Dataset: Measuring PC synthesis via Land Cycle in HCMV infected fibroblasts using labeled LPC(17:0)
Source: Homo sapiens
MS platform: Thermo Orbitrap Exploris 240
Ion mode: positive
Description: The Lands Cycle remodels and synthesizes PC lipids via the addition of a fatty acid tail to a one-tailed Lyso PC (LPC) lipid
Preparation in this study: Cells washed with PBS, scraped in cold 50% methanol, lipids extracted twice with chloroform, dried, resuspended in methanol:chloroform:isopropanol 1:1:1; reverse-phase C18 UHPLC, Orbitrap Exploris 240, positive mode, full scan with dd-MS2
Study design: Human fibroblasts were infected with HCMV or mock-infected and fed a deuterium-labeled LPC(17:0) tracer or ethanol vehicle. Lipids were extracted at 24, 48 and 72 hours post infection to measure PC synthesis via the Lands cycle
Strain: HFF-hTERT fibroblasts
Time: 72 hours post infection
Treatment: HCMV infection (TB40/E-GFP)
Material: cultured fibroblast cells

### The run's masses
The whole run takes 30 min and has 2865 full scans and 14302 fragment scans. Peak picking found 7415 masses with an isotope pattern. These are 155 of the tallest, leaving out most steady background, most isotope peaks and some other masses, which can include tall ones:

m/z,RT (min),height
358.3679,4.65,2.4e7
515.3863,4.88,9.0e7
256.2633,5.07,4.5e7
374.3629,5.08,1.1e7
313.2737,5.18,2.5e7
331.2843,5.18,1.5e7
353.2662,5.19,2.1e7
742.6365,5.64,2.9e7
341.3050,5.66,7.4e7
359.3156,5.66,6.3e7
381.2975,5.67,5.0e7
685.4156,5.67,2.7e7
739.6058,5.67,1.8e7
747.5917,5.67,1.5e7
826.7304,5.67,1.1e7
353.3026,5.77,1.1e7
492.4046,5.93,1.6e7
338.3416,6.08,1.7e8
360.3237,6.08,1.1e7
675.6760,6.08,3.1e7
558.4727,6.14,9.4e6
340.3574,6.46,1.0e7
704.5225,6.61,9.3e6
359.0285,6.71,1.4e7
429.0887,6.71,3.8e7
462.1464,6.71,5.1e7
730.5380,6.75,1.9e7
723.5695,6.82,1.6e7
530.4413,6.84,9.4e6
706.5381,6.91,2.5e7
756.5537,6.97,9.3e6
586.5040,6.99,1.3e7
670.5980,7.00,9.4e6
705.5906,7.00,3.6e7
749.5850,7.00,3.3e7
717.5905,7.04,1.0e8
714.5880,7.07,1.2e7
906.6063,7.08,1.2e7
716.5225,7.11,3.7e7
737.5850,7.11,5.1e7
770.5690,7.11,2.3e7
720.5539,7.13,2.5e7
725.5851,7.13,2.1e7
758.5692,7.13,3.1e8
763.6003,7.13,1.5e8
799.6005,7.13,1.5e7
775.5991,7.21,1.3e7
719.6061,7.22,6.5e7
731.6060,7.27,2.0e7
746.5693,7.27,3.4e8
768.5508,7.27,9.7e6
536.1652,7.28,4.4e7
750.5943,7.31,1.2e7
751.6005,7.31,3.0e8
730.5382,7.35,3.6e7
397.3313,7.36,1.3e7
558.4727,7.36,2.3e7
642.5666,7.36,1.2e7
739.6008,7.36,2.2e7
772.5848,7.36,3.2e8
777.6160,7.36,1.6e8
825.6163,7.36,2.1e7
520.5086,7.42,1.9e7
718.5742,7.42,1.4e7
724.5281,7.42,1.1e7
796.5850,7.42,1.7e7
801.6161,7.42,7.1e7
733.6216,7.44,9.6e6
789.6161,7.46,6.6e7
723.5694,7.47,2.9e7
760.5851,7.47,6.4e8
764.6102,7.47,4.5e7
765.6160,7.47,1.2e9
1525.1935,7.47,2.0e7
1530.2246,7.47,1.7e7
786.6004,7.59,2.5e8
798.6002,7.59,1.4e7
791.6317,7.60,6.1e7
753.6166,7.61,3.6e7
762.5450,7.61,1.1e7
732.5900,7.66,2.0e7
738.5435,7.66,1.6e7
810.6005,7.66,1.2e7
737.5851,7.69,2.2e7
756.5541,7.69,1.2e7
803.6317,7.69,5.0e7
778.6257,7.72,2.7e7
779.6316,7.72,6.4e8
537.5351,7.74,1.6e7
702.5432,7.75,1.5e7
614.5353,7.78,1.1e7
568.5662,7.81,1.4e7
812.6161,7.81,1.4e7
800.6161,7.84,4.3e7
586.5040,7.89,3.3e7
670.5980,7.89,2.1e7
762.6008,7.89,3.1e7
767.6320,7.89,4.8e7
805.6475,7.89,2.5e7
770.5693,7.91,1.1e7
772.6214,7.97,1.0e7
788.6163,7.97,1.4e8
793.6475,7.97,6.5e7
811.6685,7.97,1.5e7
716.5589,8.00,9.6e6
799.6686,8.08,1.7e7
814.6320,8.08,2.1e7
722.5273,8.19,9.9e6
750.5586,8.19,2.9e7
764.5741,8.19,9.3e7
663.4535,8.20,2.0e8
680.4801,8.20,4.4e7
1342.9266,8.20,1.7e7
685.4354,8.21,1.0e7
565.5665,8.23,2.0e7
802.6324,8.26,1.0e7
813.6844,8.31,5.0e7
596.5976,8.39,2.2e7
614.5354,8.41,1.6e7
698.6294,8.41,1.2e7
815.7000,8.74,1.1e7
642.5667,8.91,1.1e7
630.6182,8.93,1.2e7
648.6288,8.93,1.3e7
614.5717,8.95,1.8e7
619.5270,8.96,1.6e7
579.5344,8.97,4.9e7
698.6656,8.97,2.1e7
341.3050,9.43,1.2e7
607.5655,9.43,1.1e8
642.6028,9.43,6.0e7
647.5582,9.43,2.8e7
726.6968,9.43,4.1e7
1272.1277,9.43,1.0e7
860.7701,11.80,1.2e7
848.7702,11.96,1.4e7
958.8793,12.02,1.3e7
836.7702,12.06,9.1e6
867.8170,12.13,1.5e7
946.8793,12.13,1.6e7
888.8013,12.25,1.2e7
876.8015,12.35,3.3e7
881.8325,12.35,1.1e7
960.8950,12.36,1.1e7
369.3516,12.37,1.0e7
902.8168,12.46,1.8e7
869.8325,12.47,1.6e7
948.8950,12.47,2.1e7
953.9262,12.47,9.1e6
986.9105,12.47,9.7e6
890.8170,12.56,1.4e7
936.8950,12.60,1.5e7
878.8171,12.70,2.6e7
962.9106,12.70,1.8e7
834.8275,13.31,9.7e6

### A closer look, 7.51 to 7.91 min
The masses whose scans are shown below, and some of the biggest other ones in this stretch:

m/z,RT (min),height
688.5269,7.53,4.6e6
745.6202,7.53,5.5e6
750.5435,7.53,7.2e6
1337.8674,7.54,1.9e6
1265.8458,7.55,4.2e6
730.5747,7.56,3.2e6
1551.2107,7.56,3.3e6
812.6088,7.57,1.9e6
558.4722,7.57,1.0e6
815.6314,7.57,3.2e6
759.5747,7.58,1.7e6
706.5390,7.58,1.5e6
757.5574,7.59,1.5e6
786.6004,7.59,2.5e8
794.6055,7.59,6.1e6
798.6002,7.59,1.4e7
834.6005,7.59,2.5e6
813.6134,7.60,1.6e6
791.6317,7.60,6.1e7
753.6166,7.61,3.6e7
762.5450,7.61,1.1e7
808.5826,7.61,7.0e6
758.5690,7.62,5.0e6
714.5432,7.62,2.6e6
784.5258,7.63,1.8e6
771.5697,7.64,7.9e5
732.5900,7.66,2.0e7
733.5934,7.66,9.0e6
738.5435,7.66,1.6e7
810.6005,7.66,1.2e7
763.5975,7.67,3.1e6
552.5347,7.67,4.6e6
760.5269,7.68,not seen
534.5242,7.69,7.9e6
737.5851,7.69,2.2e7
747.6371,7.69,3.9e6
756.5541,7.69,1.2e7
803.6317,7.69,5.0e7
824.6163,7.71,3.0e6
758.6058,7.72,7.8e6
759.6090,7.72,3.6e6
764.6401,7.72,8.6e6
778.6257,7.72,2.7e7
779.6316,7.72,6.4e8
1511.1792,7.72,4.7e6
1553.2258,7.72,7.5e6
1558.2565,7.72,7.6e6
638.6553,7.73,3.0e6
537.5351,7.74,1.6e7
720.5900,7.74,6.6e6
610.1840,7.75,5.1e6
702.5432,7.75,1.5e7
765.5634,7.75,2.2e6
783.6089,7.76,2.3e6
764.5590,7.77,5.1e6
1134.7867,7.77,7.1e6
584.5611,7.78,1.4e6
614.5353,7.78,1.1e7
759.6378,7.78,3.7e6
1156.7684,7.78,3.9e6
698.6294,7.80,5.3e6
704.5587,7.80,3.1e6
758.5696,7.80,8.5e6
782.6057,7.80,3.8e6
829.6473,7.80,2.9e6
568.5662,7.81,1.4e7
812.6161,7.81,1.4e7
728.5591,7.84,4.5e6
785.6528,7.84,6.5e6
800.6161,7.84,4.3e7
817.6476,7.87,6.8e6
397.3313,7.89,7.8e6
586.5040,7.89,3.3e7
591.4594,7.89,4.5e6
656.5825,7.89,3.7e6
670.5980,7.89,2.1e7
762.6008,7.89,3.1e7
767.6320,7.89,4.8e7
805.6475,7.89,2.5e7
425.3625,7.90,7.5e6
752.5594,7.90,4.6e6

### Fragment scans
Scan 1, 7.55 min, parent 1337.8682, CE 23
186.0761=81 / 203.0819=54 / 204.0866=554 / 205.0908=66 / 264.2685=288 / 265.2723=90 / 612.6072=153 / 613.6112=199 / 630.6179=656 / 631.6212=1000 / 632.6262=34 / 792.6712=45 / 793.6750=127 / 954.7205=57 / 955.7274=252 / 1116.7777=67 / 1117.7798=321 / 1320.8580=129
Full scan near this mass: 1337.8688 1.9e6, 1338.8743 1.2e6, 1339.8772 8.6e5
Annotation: Ion formula C68H125N2O23+; adduct and structure open. Some main peaks are unassigned, so the spectrum may be mixed.

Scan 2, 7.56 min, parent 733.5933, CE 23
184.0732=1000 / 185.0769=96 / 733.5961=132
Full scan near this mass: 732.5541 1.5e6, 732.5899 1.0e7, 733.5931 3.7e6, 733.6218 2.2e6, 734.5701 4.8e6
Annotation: [M+H]+ of PC O-33:1, C41H82NO7P. What was isolated is the M+1 isotope of that ion. Confidence 0.92.

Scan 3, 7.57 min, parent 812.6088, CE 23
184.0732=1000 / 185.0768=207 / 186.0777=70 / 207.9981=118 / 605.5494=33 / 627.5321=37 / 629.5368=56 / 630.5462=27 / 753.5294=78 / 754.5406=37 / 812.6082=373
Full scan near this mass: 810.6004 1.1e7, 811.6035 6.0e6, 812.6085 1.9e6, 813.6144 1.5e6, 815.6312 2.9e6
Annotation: Probably PC 38:4, C46H84NO8P, as [M+H]+. What was isolated is the M+2 isotope of that ion. Confidence 0.82.

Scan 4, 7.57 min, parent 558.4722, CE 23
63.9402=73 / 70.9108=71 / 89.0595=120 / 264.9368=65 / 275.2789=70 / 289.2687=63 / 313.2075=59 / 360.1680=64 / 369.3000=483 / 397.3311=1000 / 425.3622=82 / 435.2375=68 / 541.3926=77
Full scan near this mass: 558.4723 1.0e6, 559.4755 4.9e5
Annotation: Ion formula probably C32H64NO6+.
Fragment ions:
- 369.3000: C22H41O4+
- 397.3311: C24H45O4+
- 425.3622: C26H49O4+

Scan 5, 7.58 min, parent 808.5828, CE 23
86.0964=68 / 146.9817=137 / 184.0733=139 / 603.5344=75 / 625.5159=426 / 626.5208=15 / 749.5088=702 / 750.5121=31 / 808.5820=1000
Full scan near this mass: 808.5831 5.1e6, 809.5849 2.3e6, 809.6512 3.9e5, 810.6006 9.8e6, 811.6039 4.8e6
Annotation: Ion formula C44H84NNaO8P+; adduct and structure open. Confidence 0.95. Likely class: Glycerophospholipids.
Fragment ions:
- 86.0964: C5H12N+
- 146.9817: C2H5NaO4P+
- 603.5344: C39H71O4+
- 749.5088: C41H75NaO8P+
- 808.5820: precursor

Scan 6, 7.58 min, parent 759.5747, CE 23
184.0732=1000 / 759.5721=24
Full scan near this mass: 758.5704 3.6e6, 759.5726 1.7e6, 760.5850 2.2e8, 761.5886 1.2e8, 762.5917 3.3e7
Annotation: Tentatively the lipid PC 34:2 (C42H80NO8P, [M+H]+). What was isolated is the M+1 isotope of that ion. Confidence 0.54.

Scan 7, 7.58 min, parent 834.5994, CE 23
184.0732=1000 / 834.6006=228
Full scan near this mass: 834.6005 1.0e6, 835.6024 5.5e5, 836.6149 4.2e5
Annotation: C48H85NO8P+; most likely C48H84NO8P as [M+H]+. No structure assigned. Confidence 0.82. Likely class: Glycerophospholipids.
Fragment ions:
- 184.0732: C5H15NO4P+
- 834.6006: precursor

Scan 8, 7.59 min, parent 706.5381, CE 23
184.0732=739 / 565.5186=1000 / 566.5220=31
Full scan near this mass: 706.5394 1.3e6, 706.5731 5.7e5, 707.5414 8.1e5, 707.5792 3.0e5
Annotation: Ion formula probably C38H77NO8P+. This scan alone may not settle the call. Confidence 0.88.
Fragment ions:
- 184.0732: C5H15NO4P+
- 565.5186: C36H69O4+

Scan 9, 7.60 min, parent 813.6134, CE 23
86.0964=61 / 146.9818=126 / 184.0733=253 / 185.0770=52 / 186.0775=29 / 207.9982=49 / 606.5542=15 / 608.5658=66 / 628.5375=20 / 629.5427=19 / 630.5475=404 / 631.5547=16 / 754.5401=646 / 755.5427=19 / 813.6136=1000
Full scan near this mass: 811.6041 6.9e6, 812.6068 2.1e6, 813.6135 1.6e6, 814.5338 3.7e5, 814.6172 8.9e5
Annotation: Losses from the precursor: C3H9N to 754.5401. No formula scored well. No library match.

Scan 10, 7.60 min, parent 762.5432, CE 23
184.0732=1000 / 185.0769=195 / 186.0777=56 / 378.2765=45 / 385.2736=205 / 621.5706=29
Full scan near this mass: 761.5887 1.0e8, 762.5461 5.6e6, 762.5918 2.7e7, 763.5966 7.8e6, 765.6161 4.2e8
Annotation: Ion formula probably C44H77NO7P+. Confidence 0.78. Likely class: Glycerophospholipids. The spectrum may be mixed.
Fragment ions:
- 184.0732: C5H15NO4P+
- 378.2765: C19H41NO4P+
- 385.2736: C25H37O3+

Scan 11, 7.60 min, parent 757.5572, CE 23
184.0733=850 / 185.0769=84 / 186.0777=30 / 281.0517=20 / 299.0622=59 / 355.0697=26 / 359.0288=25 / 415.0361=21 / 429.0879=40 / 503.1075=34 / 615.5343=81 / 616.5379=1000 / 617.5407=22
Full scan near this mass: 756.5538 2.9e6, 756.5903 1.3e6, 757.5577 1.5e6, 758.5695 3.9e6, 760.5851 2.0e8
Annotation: Ion formula C42H79NO8P+; adduct and structure open. What was isolated is the M+1 isotope of that ion.

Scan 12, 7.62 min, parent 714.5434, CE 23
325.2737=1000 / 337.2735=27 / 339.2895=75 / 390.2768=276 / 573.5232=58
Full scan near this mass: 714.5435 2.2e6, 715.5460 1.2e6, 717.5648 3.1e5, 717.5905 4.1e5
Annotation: Ion formula probably C40H77NO7P+.
Fragment ions:
- 325.2737: C20H37O3+
- 339.2895: C21H39O3+
- 390.2768: C20H41NO4P+
- 573.5232: C38H69O3+

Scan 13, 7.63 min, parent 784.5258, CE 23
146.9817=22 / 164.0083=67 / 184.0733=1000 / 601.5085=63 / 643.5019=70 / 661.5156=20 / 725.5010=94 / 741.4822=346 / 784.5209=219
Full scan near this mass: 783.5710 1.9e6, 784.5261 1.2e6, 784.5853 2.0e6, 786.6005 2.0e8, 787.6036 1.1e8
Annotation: Ion formula probably C44H76NNaO7P+. Confidence 0.65. The spectrum may be mixed.
Fragment ions:
- 164.0083: C2H8NNaO4P+
- 741.4822: C42H71NaO7P+
- 784.5209: precursor

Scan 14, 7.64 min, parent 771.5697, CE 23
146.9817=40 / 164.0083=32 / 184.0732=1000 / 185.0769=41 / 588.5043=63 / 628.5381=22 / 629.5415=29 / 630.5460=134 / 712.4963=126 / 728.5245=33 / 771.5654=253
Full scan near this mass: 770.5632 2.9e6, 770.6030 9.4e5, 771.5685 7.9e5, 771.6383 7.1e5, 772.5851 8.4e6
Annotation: Ion formula probably C43H81NO8P+. What was isolated is the M+1 isotope of that ion. Confidence 0.86. The spectrum may be mixed.

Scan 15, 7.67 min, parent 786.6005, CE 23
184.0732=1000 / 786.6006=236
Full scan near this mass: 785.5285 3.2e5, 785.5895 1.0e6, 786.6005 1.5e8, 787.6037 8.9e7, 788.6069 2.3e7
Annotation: Ion formula C44H85NO8P+; adduct and structure open. Confidence 0.97. Likely class: Glycerophospholipids. This scan alone may not settle the call.
Fragment ions:
- 184.0732: C5H15NO4P+
- 786.6006: precursor

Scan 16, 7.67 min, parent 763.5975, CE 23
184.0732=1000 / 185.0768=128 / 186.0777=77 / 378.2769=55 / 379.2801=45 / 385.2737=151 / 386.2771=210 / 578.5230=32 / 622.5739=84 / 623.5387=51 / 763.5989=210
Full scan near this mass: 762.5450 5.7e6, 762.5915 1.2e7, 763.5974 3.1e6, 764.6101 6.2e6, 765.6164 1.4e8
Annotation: Ion formula probably C41H84N2O8P+. Confidence 0.68.
Fragment ions:
- 184.0732: C5H15NO4P+
- 378.2769: C19H41NO4P+
- 385.2737: C25H37O3+
- 623.5387: C35H76O6P+
- 763.5989: precursor

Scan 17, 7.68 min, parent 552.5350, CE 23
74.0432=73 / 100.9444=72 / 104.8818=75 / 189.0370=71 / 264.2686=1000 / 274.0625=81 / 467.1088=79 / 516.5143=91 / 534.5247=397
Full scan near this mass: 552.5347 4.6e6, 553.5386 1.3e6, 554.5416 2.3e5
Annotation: Probably Cer 35:1;O2, C35H69NO3, as [M+H]+. Confidence 0.70.
Fragment ions:
- 264.2686: C18H34N+
- 516.5143: C35H66NO+
- 534.5247: C35H68NO2+

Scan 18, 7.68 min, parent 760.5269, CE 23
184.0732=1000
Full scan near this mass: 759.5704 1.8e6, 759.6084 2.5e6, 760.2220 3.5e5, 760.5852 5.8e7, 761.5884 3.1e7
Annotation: Ion formula probably C42H76NNaO7P+. Confidence 0.85. Likely class: Glycerophospholipids. Another ion of the same compound would help confirm this.

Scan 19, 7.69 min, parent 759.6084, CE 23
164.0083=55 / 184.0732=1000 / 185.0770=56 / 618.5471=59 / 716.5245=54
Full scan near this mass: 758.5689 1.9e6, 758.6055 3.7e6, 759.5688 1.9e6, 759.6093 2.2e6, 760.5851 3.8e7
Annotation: Ion formula probably C43H85NO7P+. The spectrum may be mixed.

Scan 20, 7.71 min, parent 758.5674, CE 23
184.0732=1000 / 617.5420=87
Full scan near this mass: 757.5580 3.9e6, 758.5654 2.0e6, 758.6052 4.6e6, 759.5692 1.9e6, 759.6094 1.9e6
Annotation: Ion formula probably C42H81NO8P+. Confidence 0.84. The spectrum may be mixed.
Fragment ions:
- 184.0732: C5H15NO4P+

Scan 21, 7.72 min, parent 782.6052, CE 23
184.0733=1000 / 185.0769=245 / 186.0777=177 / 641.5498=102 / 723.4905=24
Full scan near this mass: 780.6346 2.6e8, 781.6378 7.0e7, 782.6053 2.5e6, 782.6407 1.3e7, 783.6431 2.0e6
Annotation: Ion formula probably C45H85NO7P+. Confidence 0.85. The spectrum may be mixed.
Fragment ions:
- 184.0733: C5H15NO4P+
- 641.5498: C42H73O4+

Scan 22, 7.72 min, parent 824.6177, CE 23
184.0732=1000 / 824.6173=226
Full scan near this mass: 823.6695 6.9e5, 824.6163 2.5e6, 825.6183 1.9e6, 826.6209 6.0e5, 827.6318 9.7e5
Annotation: C47H87NO8P+; most likely C47H86NO8P as [M+H]+. No structure assigned. Confidence 0.92. Likely class: Glycerophospholipids. This scan alone may not settle the call.
Fragment ions:
- 184.0732: C5H15NO4P+
- 824.6173: precursor

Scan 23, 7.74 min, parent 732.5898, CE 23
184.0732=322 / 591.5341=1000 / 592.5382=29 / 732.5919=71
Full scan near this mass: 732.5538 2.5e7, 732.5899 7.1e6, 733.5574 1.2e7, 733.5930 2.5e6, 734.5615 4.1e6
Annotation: Probably PC O-33:1, C41H82NO7P, as [M+H]+. Confidence 0.83. The spectrum may be mixed.
Fragment ions:
- 184.0732: C5H15NO4P+
- 591.5341: C38H71O4+
- 732.5919: precursor

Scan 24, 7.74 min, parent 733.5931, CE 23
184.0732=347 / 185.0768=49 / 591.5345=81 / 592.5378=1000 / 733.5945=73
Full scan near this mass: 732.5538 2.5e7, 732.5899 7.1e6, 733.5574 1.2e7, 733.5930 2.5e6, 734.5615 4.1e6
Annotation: Ion formula probably C41H83NO7P+. What was isolated is the M+1 isotope of that ion. The spectrum may be mixed.

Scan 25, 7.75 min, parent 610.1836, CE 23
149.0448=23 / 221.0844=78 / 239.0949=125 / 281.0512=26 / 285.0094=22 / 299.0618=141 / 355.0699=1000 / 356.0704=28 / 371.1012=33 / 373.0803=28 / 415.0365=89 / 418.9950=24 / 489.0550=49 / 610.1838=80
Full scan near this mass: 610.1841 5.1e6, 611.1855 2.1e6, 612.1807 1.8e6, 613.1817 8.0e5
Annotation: Reads as siloxane background ion. Confidence 0.95.

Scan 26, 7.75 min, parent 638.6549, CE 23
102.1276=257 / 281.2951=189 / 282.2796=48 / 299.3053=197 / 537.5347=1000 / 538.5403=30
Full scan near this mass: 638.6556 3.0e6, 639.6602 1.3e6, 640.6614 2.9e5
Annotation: Tentative formulas, best first: C40H84N3O2+ 0.42. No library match.

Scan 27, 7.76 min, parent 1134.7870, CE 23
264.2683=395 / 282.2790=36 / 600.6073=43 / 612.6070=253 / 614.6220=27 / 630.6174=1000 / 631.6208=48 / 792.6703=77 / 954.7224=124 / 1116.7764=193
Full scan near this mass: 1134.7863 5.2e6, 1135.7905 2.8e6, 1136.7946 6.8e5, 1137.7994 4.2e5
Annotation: C60H112NO18+; most likely C60H111NO18 as [M+H]+. No structure assigned. Confidence 0.95. Likely class: Sphingolipids.
Fragment ions:
- 264.2683: C18H34N+
- 630.6174: C42H80NO2+
- 792.6703: C48H90NO7+
- 954.7224: C54H100NO12+
- 1116.7764: C60H110NO17+

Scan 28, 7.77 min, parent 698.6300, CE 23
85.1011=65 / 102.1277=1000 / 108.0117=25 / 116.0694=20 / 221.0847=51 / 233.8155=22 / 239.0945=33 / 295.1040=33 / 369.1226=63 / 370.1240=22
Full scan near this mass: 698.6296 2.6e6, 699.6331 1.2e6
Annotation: Ion formula probably C42H84NO6+. This scan alone may not settle the call. Confidence 0.72.
Fragment ions:
- 85.1011: C6H13+
- 102.1277: C6H16N+

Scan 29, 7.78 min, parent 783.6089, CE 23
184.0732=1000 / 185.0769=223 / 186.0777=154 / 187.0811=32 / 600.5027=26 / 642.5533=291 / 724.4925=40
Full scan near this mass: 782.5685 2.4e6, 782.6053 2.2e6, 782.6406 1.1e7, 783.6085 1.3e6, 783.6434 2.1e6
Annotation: Ion formula probably C45H85NO7P+. What was isolated is the M+1 isotope of that ion. Confidence 0.83. The spectrum may be mixed.

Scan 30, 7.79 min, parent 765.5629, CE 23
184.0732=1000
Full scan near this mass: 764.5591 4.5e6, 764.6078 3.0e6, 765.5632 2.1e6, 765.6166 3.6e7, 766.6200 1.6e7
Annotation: Ion formula C44H79NO7P+; adduct and structure open. Confidence 0.92. Likely class: Glycerophospholipids. What was isolated is the M+1 isotope of that ion. The spectrum may be mixed.

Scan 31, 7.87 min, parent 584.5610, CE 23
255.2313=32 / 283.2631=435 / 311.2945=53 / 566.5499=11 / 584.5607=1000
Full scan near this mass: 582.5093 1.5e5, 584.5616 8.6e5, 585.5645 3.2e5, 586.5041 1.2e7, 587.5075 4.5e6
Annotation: C36H74NO4+; most likely C36H70O4 as [M+NH4]+. No structure assigned. Confidence 0.98.
Possible structures for C36H70O4 [M+NH4]+ (probability):
- octadecanoyl octadecaneperoxoate, CCCCCCCCCCCCCCCCCC(=O)OOC(=O)CCCCCCCCCCCCCCCCC, p=14%
- 2-hexadecanoyloxyicosanoic acid, CCCCCCCCCCCCCCCCCCC(OC(=O)CCCCCCCCCCCCCCC)C(=O)O, p=4%
- none of these, p=82%
Fragment ions:
- 255.2313: C16H31O2+
- 283.2631: C18H35O2+
- 311.2945: C20H39O2+
- 584.5607: precursor

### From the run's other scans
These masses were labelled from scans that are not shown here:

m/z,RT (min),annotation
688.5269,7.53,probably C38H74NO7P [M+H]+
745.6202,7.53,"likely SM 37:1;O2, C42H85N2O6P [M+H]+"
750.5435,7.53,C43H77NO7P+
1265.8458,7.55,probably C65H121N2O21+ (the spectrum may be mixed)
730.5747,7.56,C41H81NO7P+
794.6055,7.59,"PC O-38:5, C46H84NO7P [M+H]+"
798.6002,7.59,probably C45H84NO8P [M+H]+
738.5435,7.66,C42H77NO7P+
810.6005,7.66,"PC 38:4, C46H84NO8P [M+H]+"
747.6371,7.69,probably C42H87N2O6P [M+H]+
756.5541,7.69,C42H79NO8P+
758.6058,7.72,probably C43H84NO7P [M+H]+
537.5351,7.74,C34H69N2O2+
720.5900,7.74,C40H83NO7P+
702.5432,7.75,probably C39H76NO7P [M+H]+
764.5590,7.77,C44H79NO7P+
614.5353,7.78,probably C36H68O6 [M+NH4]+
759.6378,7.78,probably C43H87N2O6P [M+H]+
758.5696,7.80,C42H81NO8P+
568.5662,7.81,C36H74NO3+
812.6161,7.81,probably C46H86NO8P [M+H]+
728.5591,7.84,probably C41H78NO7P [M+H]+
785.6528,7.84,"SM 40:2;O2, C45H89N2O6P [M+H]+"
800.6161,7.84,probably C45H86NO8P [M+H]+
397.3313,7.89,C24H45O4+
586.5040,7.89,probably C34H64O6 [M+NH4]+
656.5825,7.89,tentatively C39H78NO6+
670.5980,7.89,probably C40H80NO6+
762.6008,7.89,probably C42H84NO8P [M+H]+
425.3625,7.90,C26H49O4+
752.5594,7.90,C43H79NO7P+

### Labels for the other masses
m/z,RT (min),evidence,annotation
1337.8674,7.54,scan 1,probably C68H125N2O23+ (the spectrum may be mixed)
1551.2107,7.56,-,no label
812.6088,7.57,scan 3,perhaps an isotope peak of C46H85NO8P+
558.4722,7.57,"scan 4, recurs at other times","tentatively C32H64NO6+ (perhaps background, or a peak's tail)"
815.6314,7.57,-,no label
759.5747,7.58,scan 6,perhaps an isotope peak of C42H81NO8P+
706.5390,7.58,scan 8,tentatively C38H77NO8P+
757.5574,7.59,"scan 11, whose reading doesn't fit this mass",no label
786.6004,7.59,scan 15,probably C44H85NO8P+
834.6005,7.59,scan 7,probably C48H84NO8P [M+H]+
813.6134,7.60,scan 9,no label
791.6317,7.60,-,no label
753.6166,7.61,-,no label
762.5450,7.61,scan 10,tentatively C44H77NO7P+ (the spectrum may be mixed)
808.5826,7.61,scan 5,C44H84NNaO8P+
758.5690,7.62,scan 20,tentatively C42H81NO8P+ (the spectrum may be mixed)
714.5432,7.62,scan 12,tentatively C40H77NO7P+
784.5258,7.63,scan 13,tentatively C44H76NNaO7P+ (the spectrum may be mixed)
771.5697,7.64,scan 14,perhaps an isotope peak of C43H81NO8P+
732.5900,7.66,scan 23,"likely PC O-33:1, C41H82NO7P [M+H]+ (the spectrum may be mixed)"
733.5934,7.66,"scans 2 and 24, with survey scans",probably an isotope peak of 732.5900
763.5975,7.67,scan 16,tentatively C41H84N2O8P+
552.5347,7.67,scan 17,"likely Cer 35:1;O2, C35H69NO3 [M+H]+"
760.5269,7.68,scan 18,"tentatively C42H76NNaO7P+ (not in the survey scan, so doubtful)"
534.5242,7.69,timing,probably [M+H-H2O]+ of the molecule that gives 552.5347 (likely Cer 35:1;O2)
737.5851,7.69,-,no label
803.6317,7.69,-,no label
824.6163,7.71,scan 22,probably C47H86NO8P [M+H]+
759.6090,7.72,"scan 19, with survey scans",probably an isotope peak of 758.6058
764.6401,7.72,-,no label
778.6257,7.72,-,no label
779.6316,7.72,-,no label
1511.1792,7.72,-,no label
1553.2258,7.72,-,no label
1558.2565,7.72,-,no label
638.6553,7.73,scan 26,no label
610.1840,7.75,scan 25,probably a siloxane background ion
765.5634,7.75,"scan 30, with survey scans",probably an isotope peak of 764.5590
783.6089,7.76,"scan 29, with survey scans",probably an isotope peak of 782.6057
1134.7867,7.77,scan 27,probably C60H111NO18 [M+H]+
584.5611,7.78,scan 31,probably C36H70O4 [M+NH4]+
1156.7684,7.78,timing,probably [M+Na]+ of the molecule that gives 1134.7867 (C60H111NO18)
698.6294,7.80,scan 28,tentatively C42H84NO6+
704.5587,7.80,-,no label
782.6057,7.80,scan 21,tentatively C45H85NO7P+ (the spectrum may be mixed)
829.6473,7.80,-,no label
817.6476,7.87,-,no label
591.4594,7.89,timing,probably [M+Na]+ of the molecule that gives 586.5040 (C34H64O6)
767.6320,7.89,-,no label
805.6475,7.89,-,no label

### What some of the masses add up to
- At 7.67 min, 2 masses probably come from one molecule, likely Cer 35:1;O2 (C35H69NO3): 552.5347 [M+H]+ and 534.5242 [M+H-H2O]+.
- At 7.77 min, 2 masses probably come from one molecule, C60H111NO18: 1134.7867 [M+H]+ and 1156.7684 [M+Na]+.
- At 7.89 min, 2 masses probably come from one molecule, C34H64O6: 586.5040 [M+NH4]+ and 591.4594 [M+Na]+.